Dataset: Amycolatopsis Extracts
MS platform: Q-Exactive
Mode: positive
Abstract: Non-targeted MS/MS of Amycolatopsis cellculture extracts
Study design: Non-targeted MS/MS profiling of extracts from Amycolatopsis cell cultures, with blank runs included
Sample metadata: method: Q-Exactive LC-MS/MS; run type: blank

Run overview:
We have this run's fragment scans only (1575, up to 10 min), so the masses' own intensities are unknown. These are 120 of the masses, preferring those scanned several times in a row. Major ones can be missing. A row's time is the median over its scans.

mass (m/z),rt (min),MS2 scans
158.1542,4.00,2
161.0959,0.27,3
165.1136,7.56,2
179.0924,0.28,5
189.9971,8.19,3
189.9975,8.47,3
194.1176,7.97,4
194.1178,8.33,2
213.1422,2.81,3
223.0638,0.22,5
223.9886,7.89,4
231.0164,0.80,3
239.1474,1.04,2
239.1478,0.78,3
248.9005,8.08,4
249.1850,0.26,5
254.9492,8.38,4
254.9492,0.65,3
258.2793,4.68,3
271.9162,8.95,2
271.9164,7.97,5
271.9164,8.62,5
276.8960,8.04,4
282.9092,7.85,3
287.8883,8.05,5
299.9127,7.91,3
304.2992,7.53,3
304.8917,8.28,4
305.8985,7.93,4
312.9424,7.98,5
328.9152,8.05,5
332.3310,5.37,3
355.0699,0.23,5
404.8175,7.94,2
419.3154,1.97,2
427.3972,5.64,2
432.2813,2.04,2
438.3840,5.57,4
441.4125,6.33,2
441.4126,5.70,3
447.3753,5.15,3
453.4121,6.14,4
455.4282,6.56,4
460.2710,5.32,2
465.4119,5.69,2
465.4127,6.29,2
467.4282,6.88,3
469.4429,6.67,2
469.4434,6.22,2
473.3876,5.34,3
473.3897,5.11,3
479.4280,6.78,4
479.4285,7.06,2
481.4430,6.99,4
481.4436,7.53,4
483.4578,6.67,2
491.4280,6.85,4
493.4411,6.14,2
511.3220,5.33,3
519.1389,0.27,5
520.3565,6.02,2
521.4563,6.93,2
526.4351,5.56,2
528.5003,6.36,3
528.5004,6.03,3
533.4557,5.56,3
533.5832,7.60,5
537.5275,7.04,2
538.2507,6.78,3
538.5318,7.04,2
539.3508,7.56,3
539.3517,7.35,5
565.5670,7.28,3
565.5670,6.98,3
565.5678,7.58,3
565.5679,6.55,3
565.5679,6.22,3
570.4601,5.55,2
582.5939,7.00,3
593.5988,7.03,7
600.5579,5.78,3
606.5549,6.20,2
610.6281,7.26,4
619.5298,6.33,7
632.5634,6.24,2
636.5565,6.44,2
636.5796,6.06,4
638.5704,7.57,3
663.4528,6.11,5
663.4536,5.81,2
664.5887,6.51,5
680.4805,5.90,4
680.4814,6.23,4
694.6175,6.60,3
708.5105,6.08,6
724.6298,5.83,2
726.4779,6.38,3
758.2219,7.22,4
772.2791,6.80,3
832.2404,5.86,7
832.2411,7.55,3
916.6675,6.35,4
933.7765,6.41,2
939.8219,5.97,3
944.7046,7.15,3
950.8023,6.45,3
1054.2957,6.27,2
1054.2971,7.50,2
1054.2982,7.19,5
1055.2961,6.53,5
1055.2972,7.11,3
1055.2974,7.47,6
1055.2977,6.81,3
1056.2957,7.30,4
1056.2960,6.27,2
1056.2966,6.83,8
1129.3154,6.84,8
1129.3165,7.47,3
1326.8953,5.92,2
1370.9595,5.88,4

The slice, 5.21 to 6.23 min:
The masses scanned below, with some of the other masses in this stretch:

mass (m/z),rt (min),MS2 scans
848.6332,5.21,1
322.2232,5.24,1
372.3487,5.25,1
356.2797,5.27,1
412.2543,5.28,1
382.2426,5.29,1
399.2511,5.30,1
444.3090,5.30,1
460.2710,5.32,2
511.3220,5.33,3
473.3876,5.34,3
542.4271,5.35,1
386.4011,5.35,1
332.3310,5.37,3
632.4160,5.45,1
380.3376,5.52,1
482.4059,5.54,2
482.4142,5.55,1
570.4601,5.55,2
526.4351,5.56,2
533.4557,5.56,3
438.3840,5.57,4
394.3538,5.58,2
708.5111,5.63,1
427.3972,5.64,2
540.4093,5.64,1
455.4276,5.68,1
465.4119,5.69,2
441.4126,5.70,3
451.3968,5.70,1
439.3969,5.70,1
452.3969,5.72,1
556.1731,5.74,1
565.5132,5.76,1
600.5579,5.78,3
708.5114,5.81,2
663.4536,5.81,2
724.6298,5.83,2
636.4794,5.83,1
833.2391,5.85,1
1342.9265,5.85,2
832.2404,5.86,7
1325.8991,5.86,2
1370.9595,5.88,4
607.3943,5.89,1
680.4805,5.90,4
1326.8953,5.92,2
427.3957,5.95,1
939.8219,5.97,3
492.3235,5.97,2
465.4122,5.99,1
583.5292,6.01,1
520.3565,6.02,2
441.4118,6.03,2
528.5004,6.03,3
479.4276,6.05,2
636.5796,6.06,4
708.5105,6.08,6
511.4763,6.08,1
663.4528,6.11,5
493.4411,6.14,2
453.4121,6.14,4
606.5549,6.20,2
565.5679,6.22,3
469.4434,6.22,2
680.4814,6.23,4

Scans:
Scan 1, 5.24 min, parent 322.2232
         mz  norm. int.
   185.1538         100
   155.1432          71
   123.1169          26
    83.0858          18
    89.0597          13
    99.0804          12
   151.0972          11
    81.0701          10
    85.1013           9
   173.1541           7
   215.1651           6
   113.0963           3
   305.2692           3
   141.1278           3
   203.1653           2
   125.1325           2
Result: C15H32NO6+; most likely C15H28O6 as [M+NH4]+. No structure assigned.
Peaks:
81.0701: C6H9+
83.0858: C6H11+
85.1013: C6H13+
89.0597: C4H9O2+
99.0804: C6H11O+
123.1169: C9H15+
151.0972: C6H15O4+ (loss of C9H17NO2)
155.1432: C10H19O+ (loss of C5H13NO5)
173.1541: C10H21O2+ (loss of C5H11NO4)
185.1538: C11H21O2+ (loss of C4H11NO4)
215.1651: C12H23O3+ (loss of C3H9NO3)
Structure candidates for C15H28O6 [M+NH4]+, most likely first:
9-(acetyloxymethoxy)nonoxymethyl acetate, CC(=O)OCOCCCCCCCCCOCOC(C)=O, p=0.16
other, p=0.84

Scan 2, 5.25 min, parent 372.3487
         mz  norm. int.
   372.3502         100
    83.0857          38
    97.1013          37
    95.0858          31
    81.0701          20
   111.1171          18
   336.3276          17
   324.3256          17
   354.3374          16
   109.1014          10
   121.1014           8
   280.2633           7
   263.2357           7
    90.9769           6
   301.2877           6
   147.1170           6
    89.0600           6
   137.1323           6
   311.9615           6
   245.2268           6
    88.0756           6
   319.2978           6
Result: The ion is C22H46NO3+.
Peaks:
81.0701: C6H9+
83.0857: C6H11+
88.0756: C4H10NO+
95.0858: C7H11+
97.1013: C7H13+
109.1014: C8H13+
111.1171: C8H15+
121.1014: C9H13+
137.1323: C10H17+
147.1170: C11H15+
301.2877: C22H37+
319.2978: C22H39O+ (loss of 2 H2O + NH3)
324.3256: C21H42NO+ (loss of CH4O2)
336.3276: C22H42NO+ (loss of 2 H2O)
354.3374: C22H44NO2+ (loss of H2O)
372.3502: C22H46NO3+ (precursor)

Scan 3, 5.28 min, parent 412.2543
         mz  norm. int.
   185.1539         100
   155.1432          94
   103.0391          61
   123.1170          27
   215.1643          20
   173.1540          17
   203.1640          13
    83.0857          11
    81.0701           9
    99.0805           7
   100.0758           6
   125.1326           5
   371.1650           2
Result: C18H38NO9+; most likely C18H34O9 as [M+NH4]+. No structure assigned.
Peaks:
81.0701: C6H9+
83.0857: C6H11+
99.0805: C6H11O+
103.0391: C4H7O3+
123.1170: C9H15+
125.1326: C9H17+
155.1432: C10H19O+
173.1540: C10H21O2+
185.1539: C11H21O2+
203.1640: C11H23O3+
215.1643: C12H23O3+ (loss of C6H15NO6)

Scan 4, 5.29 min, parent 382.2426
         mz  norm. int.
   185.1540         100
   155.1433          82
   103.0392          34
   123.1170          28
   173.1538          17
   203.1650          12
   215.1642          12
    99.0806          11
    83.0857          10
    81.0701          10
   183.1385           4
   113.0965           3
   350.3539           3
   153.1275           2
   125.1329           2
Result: C17H36NO8+; most likely C17H32O8 as [M+NH4]+. No structure assigned.
Peaks:
81.0701: C6H9+
83.0857: C6H11+
99.0806: C6H11O+
103.0392: C4H7O3+
123.1170: C9H15+
155.1433: C10H19O+
173.1538: C10H21O2+
185.1540: C11H21O2+ (loss of C6H15NO6)
203.1650: C11H23O3+ (loss of C6H13NO5)
215.1642: C12H23O3+ (loss of C5H13NO5)

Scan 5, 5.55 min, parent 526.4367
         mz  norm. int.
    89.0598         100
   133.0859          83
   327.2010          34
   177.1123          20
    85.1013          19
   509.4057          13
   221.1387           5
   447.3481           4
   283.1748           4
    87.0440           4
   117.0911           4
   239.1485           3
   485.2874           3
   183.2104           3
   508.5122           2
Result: C27H60NO8+; most likely C27H56O8 as [M+NH4]+. No structure assigned. A better scan would help confirm this.
Peaks:
85.1013: C6H13+
87.0440: C4H7O2+
117.0911: C6H13O2+
283.1748: C12H27O7+
327.2010: C14H31O8+ (loss of C13H29N)
509.4057: C27H57O8+ (loss of NH3)
Structure candidates for C27H56O8 [M+NH4]+, most likely first:
CCCCCCCCCCCCCOCCOCCOCCOCCOCCOCCOCCO, p=0.14
CCCCCCCCCCCC(C)OCCOCCOCCOCCOCCOCCOCCO (in silico), p=0.07
other, p=0.79

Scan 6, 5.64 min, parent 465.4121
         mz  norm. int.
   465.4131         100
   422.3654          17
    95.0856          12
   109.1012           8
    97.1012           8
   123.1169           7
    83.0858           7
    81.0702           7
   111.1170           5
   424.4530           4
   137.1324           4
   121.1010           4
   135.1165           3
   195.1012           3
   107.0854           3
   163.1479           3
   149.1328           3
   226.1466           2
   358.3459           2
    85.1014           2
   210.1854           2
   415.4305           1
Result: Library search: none. No confident formula. By mass alone: 149.1328 C11H17+, 137.1324 C10H17+, 123.1169 C9H15+, 121.1010 C9H13+, 111.1170 C8H15+, 109.1012 C8H13+, 107.0854 C8H11+, 97.1012 C7H13+, 95.0856 C7H11+, 85.1014 C6H13+, 83.0858 C6H11+, 81.0702 C6H9+.

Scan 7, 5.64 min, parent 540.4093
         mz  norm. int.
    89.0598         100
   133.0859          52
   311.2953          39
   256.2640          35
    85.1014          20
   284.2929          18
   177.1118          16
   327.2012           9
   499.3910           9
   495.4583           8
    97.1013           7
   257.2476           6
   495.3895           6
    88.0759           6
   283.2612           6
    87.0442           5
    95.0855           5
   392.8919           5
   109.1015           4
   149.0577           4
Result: Best ion formula, uncertain: C27H58NO9+. A better scan would help confirm this.
Peaks:
85.1014: C6H13+
87.0442: C4H7O2+
89.0598: C4H9O2+
95.0855: C7H11+
97.1013: C7H13+
109.1015: C8H13+
133.0859: C6H13O3+
177.1118: C8H17O4+
256.2640: C16H34NO+
257.2476: C16H33O2+
283.2612: C18H35O2+
284.2929: C18H38NO+
327.2012: C14H31O8+
495.3895: C26H55O8+ (loss of CH3NO)

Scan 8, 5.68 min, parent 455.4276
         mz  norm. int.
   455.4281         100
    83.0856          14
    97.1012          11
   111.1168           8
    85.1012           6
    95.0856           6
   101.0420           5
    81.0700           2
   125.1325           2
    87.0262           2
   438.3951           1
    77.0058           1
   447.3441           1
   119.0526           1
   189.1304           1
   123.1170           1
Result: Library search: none. Formula candidates: C32H55O+ 0.28. By mass alone: 125.1325 C9H17+, 123.1170 C9H15+, 111.1168 C8H15+, 97.1012 C7H13+, 95.0856 C7H11+, 85.1012 C6H13+, 83.0856 C6H11+, 81.0700 C6H9+.

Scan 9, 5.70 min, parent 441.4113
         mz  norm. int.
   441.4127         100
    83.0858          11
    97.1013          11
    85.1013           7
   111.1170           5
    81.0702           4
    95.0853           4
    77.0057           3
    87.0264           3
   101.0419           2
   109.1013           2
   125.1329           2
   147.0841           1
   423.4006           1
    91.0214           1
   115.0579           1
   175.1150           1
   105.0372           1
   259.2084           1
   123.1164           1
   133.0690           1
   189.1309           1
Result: Best ion formula, uncertain: C28H57OS+.
Peaks:
77.0057: C2H5OS+
81.0702: C6H9+
83.0858: C6H11+
85.1013: C6H13+
87.0264: C4H7S+
91.0214: C3H7OS+
95.0853: C7H11+
97.1013: C7H13+
101.0419: C5H9S+
105.0372: C4H9OS+
109.1013: C8H13+
111.1170: C8H15+
115.0579: C6H11S+
123.1164: C9H15+
125.1329: C9H17+
133.0690: C6H13OS+
147.0841: C7H15OS+
175.1150: C9H19OS+
189.1309: C10H21OS+
259.2084: C15H31OS+ (loss of C13H26)
423.4006: C28H55S+ (loss of H2O)
441.4127: C28H57OS+ (precursor)

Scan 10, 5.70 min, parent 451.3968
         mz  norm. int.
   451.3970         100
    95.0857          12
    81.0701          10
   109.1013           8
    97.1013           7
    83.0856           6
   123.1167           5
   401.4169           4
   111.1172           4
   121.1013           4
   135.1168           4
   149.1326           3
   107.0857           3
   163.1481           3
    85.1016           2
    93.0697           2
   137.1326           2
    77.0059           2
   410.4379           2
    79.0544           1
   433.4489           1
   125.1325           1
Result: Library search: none. Formula candidates: C32H51O+ 0.58; C29H55OS+ 0.12. Under C32H51O+: fragments: 163.1481 C12H19+, 149.1326 C11H17+, 137.1326 C10H17+, 135.1168 C10H15+, 125.1325 C9H17+, 123.1167 C9H15+, 121.1013 C9H13+, 111.1172 C8H15+, 109.1013 C8H13+, 107.0857 C8H11+, 97.1013 C7H13+, 95.0857 C7H11+, 93.0697 C7H9+, 85.1016 C6H13+, 83.0856 C6H11+, 81.0701 C6H9+, 79.0544 C6H7+.

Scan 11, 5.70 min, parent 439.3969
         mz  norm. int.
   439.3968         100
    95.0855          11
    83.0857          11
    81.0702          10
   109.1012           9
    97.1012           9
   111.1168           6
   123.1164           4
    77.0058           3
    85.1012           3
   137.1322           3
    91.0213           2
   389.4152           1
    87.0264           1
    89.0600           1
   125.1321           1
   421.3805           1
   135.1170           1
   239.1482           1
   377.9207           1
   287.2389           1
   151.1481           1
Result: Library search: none. Formula candidates: C28H55OS+ 0.30; C31H51O+ 0.21. By mass alone: 151.1481 C11H19+, 135.1170 C10H15+, 125.1321 C9H17+, 111.1168 C8H15+, 109.1012 C8H13+, 97.1012 C7H13+, 95.0855 C7H11+, 89.0600 C4H9O2+, 85.1012 C6H13+, 83.0857 C6H11+, 81.0702 C6H9+.

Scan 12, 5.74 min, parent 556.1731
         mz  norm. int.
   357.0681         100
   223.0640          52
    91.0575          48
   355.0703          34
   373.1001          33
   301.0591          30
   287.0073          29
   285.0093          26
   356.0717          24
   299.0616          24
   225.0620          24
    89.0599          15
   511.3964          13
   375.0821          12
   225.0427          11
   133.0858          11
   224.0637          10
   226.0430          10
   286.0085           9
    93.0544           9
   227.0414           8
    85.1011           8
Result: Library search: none. No confident formula. By mass alone: 93.0544 C3H9O3+, 89.0599 C4H9O2+, 85.1011 C6H13+.

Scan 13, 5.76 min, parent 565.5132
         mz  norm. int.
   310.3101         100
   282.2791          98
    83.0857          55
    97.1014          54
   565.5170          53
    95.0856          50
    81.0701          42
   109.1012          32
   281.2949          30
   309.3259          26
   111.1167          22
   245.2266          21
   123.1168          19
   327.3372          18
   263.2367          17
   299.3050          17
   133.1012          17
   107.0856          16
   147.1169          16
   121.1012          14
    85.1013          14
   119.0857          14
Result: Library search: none. Formula candidates: C38H65N2O+ 0.14. By mass alone: 147.1169 C11H15+, 133.1012 C10H13+, 123.1168 C9H15+, 121.1012 C9H13+, 119.0857 C9H11+, 111.1167 C8H15+, 109.1012 C8H13+, 107.0856 C8H11+, 97.1014 C7H13+, 95.0856 C7H11+, 85.1013 C6H13+, 83.0857 C6H11+, 81.0701 C6H9+.

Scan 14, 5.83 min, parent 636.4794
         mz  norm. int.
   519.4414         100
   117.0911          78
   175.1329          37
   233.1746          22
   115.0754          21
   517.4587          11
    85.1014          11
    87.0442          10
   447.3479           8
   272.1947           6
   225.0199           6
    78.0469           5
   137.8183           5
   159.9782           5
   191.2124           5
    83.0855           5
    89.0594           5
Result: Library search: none. Formula candidates: C37H66NO7+ 0.12; C35H67NNaO7+ 0.09. By mass alone: 87.0442 C4H7O2+, 85.1014 C6H13+.

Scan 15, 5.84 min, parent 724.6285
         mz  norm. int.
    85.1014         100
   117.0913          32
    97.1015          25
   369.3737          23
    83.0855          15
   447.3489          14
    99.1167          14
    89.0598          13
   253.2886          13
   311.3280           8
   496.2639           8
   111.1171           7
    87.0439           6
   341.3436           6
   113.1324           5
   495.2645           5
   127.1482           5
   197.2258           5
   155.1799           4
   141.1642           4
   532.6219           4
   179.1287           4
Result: C40H86NO9+; most likely C40H82O9 as [M+NH4]+. No structure assigned.
Peaks:
83.0855: C6H11+
85.1014: C6H13+
87.0439: C4H7O2+
97.1015: C7H13+
99.1167: C7H15+
111.1171: C8H15+
113.1324: C8H17+
117.0913: C6H13O2+
127.1482: C9H19+
141.1642: C10H21+
155.1799: C11H23+
179.1287: C8H19O4+
197.2258: C14H29+
253.2886: C18H37+
341.3436: C22H45O2+
369.3737: C24H49O2+
Structure candidates for C40H82O9 [M+NH4]+, most likely first:
CCCCCCCCCCCCCCCCOCC(C)OCC(C)OCC(C)OCC(C)OCC(C)OCC(C)OCC(C)OCC(C)O (in silico), p=0.22
other, p=0.78

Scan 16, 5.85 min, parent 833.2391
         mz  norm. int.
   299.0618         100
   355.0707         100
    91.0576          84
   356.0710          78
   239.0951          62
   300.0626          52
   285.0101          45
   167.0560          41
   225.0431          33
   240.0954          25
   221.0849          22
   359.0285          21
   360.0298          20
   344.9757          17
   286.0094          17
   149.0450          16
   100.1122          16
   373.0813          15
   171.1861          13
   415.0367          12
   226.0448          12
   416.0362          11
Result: Reads as siloxane background ion.

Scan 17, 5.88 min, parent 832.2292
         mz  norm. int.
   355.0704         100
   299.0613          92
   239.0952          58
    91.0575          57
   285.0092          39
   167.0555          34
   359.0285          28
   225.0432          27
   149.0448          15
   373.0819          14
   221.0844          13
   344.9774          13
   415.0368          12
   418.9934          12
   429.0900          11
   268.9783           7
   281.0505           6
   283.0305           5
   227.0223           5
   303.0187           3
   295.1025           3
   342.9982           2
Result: Reads as siloxane background ion.

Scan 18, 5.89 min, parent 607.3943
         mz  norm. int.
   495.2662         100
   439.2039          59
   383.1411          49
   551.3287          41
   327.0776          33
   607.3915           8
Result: C38H56O4P+; most likely C38H55O4P as [M+H]+. No structure assigned. Class: Organic phosphoric acids and derivatives.
Peaks:
327.0776: C18H16O4P+
383.1411: C22H24O4P+
439.2039: C26H32O4P+ (loss of C12H24)
495.2662: C30H40O4P+ (loss of C8H16)
551.3287: C34H48O4P+ (loss of C4H8)
607.3915: C38H56O4P+ (precursor)
Structure candidates for C38H55O4P [M+H]+, most likely first:
CC(C)(C)c1ccc(OP(=O)(Oc2ccc(C(C)(C)C)cc2C(C)(C)C)Oc2ccc(C(C)(C)C)cc2C(C)(C)C)cc1 (in silico), p=0.15
(2-tert-butylphenyl) bis(2,4-ditert-butylphenyl) phosphate, CC(C)(C)c1ccc(OP(=O)(Oc2ccccc2C(C)(C)C)Oc2ccc(C(C)(C)C)cc2C(C)(C)C)c(C(C)(C)C)c1, p=0.14
other, p=0.71

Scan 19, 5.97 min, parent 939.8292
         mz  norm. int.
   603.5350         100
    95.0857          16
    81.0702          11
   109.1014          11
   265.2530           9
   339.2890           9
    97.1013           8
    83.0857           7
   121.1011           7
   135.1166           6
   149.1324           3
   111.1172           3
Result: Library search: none. No confident formula. By mass alone: 121.1011 C9H13+, 109.1014 C8H13+, 97.1013 C7H13+, 95.0857 C7H11+, 83.0857 C6H11+, 81.0702 C6H9+.

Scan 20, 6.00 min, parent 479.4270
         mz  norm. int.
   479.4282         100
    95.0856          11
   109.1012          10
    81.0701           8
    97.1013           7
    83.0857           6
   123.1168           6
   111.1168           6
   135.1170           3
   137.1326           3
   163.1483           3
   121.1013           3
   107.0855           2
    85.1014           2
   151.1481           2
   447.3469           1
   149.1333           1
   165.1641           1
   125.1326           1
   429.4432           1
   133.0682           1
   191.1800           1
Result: Best ion formula, uncertain: C31H59OS+.
Peaks:
81.0701: C6H9+
83.0857: C6H11+
85.1014: C6H13+
95.0856: C7H11+
97.1013: C7H13+
107.0855: C8H11+
109.1012: C8H13+
111.1168: C8H15+
121.1013: C9H13+
123.1168: C9H15+
125.1326: C9H17+
133.0682: C6H13OS+
135.1170: C10H15+
137.1326: C10H17+
149.1333: C11H17+
151.1481: C11H19+
163.1483: C12H19+
165.1641: C12H21+
191.1800: C14H23+
429.4432: C31H57+ (loss of H2OS)
479.4282: C31H59OS+ (precursor)

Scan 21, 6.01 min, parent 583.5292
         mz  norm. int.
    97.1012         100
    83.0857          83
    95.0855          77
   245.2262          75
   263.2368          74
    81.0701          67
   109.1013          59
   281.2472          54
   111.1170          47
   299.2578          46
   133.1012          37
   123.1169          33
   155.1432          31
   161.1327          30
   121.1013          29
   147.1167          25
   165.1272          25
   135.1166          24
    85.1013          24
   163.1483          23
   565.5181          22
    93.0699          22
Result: C36H71O5+; most likely C36H70O5 as [M+H]+. No structure assigned.
Peaks:
81.0701: C6H9+
83.0857: C6H11+
85.1013: C6H13+
93.0699: C7H9+
95.0855: C7H11+
97.1012: C7H13+
109.1013: C8H13+
111.1170: C8H15+
121.1013: C9H13+
123.1169: C9H15+
133.1012: C10H13+
135.1166: C10H15+
147.1167: C11H15+
155.1432: C10H19O+
161.1327: C12H17+
163.1483: C12H19+
165.1272: C11H17O+
245.2262: C18H29+
263.2368: C18H31O+
281.2472: C18H33O2+
299.2578: C18H35O3+
565.5181: C36H69O4+ (loss of H2O)

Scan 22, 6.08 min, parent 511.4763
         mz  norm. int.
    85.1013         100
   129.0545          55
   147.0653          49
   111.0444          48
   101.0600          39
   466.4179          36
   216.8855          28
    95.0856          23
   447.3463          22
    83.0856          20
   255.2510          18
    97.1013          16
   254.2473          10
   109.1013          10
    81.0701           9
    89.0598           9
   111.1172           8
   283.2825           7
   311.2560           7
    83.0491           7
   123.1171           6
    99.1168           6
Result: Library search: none. Formula candidates: C32H63O4+ 0.11. Mass differences fit C2H7N to 466.4179. By mass alone: 123.1171 C9H15+, 111.1172 C8H15+, 109.1013 C8H13+, 99.1168 C7H15+, 97.1013 C7H13+, 95.0856 C7H11+, 89.0598 C4H9O2+, 85.1013 C6H13+, 83.0856 C6H11+, 81.0701 C6H9+.

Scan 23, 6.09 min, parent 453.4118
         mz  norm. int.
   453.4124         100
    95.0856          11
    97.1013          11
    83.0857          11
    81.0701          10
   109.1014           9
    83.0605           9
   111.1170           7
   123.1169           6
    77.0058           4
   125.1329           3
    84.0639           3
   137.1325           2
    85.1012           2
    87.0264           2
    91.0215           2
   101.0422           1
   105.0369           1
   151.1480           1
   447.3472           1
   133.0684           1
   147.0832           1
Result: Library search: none. Formula candidates: C32H53O+ 0.71. Under C32H53O+: assigned ions: 151.1480 C11H19+, 137.1325 C10H17+, 125.1329 C9H17+, 123.1169 C9H15+, 111.1170 C8H15+, 109.1014 C8H13+, 97.1013 C7H13+, 95.0856 C7H11+, 85.1012 C6H13+, 83.0857 C6H11+, 81.0701 C6H9+.

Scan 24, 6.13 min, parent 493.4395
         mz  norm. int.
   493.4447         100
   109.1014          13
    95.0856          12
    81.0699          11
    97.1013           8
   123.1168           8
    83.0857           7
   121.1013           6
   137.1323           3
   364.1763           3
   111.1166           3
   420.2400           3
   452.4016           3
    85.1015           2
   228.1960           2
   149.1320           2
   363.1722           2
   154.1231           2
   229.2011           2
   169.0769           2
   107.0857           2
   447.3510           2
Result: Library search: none. No confident formula. By mass alone: 137.1323 C10H17+, 123.1168 C9H15+, 121.1013 C9H13+, 111.1166 C8H15+, 109.1014 C8H13+, 107.0857 C8H11+, 97.1013 C7H13+, 95.0856 C7H11+, 85.1015 C6H13+, 83.0857 C6H11+, 81.0699 C6H9+.

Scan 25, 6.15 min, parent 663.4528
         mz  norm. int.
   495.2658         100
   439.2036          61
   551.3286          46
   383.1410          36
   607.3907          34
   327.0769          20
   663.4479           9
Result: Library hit: Tris(2,4-di-tert-butylphenyl)phosphate; C42H63O4P; [M+H]+; CC(C)(C)c1ccc(OP(=O)(Oc2ccc(C(C)(C)C)cc2C(C)(C)C)Oc2ccc(C(C)(C)C)cc2C(C)(C)C)c(C(C)(C)C)c1.
Peaks:
383.1410: C22H24O4P+
439.2036: C26H32O4P+
495.2658: C30H40O4P+ (loss of C12H24)
551.3286: C34H48O4P+ (loss of C8H16)
607.3907: C38H56O4P+ (loss of C4H8)
663.4479: C42H64O4P+ (precursor)

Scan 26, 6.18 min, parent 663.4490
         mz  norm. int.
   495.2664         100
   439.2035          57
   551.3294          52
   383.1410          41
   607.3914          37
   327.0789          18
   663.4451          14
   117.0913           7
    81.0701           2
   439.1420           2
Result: Neutral formula C42H63O4P ([M+H]+); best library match Tris(2,4-di-tert-butylphenyl)phosphate, SMILES CC(C)(C)c1ccc(OP(=O)(Oc2ccc(C(C)(C)C)cc2C(C)(C)C)Oc2ccc(C(C)(C)C)cc2C(C)(C)C)c(C(C)(C)C)c1.
Peaks:
383.1410: C22H24O4P+
439.2035: C26H32O4P+
495.2664: C30H40O4P+ (loss of C12H24)
551.3294: C34H48O4P+ (loss of C8H16)
607.3914: C38H56O4P+ (loss of C4H8)

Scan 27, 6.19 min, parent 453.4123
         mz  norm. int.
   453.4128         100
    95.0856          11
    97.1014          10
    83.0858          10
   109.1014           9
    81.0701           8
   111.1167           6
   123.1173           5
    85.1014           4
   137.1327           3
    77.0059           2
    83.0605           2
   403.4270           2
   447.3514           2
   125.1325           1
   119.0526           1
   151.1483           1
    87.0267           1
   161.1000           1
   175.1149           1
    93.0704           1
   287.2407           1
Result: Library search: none. Formula candidates: C29H57OS+ 0.25; C32H53O+ 0.11. By mass alone: 151.1483 C11H19+, 137.1327 C10H17+, 125.1325 C9H17+, 123.1173 C9H15+, 111.1167 C8H15+, 109.1014 C8H13+, 97.1014 C7H13+, 95.0856 C7H11+, 93.0704 C7H9+, 85.1014 C6H13+, 83.0858 C6H11+, 83.0605 C4H7N2+, 81.0701 C6H9+.

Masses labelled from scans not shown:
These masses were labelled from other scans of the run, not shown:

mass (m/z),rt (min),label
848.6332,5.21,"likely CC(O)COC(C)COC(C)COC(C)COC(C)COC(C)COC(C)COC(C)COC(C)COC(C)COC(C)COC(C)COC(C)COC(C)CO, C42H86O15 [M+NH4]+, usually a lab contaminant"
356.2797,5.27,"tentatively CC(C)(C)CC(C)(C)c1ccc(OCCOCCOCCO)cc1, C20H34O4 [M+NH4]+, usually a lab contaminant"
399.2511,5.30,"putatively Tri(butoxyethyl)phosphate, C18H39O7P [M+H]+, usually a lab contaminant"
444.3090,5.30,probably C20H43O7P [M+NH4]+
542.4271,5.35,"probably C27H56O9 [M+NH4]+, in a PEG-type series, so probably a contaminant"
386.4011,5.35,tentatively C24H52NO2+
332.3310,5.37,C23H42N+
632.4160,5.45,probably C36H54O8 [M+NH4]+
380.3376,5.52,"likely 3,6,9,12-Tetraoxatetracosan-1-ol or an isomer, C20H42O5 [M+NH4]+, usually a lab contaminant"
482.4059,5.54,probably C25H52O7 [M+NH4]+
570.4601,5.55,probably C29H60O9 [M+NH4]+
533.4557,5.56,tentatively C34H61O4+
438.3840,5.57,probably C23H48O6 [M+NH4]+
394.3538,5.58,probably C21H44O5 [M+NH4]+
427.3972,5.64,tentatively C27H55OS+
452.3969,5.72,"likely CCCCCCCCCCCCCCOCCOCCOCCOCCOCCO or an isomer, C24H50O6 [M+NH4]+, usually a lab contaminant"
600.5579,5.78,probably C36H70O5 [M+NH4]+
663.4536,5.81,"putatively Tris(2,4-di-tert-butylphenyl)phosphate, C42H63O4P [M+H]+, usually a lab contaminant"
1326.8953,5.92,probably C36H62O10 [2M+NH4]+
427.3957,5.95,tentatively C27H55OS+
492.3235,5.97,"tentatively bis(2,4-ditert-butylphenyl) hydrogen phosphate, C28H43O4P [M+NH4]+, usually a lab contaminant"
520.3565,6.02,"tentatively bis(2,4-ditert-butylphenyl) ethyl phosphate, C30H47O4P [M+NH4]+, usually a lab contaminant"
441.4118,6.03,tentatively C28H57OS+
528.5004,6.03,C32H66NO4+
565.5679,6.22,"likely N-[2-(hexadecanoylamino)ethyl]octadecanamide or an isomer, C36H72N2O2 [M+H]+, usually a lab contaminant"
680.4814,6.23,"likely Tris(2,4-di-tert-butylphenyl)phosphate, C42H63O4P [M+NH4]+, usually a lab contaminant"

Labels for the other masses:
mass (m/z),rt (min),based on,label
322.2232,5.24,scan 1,probably C15H28O6 [M+NH4]+
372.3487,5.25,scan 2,C22H46NO3+
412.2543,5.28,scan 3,probably C18H34O9 [M+NH4]+
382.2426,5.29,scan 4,probably C17H32O8 [M+NH4]+
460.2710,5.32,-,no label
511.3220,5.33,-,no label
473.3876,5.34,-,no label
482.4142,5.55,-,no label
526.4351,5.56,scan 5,probably C27H56O8 [M+NH4]+
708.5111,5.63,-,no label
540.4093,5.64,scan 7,tentatively C27H58NO9+
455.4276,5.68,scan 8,no label
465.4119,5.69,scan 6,no label
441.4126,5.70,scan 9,tentatively C28H57OS+
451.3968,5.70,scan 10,no label
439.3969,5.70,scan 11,no label
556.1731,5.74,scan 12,no label
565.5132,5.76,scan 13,no label
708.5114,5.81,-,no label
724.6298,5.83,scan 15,probably C40H82O9 [M+NH4]+
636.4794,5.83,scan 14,no label
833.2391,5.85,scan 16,probably a siloxane background ion
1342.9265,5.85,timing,"probably [2M+NH4]+ of the molecule that gives 663.4536 (putatively Tris(2,4-di-tert-butylphenyl)phosphate), usually a lab contaminant"
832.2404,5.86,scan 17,probably a siloxane background ion
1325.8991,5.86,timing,"probably [2M+H]+ of the molecule that gives 663.4536 (putatively Tris(2,4-di-tert-butylphenyl)phosphate), usually a lab contaminant"
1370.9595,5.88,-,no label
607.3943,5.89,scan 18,probably C38H55O4P [M+H]+
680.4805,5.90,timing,"probably [M+NH4]+ of the molecule that gives 663.4536 (putatively Tris(2,4-di-tert-butylphenyl)phosphate), usually a lab contaminant"
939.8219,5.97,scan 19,no label
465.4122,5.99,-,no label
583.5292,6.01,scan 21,probably C36H70O5 [M+H]+
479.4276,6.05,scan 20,tentatively C31H59OS+
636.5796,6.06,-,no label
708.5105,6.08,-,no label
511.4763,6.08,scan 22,no label
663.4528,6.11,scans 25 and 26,"putatively Tris(2,4-di-tert-butylphenyl)phosphate, C42H63O4P [M+H]+, usually a lab contaminant"
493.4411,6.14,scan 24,no label
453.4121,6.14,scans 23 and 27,no label
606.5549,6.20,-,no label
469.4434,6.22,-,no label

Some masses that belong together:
- At 5.81 min, 4 masses probably come from one molecule, putatively Tris(2,4-di-tert-butylphenyl)phosphate (C42H63O4P), usually a lab contaminant: 663.4536 [M+H]+, 680.4805 [M+NH4]+, 1325.8991 [2M+H]+ and 1342.9265 [2M+NH4]+.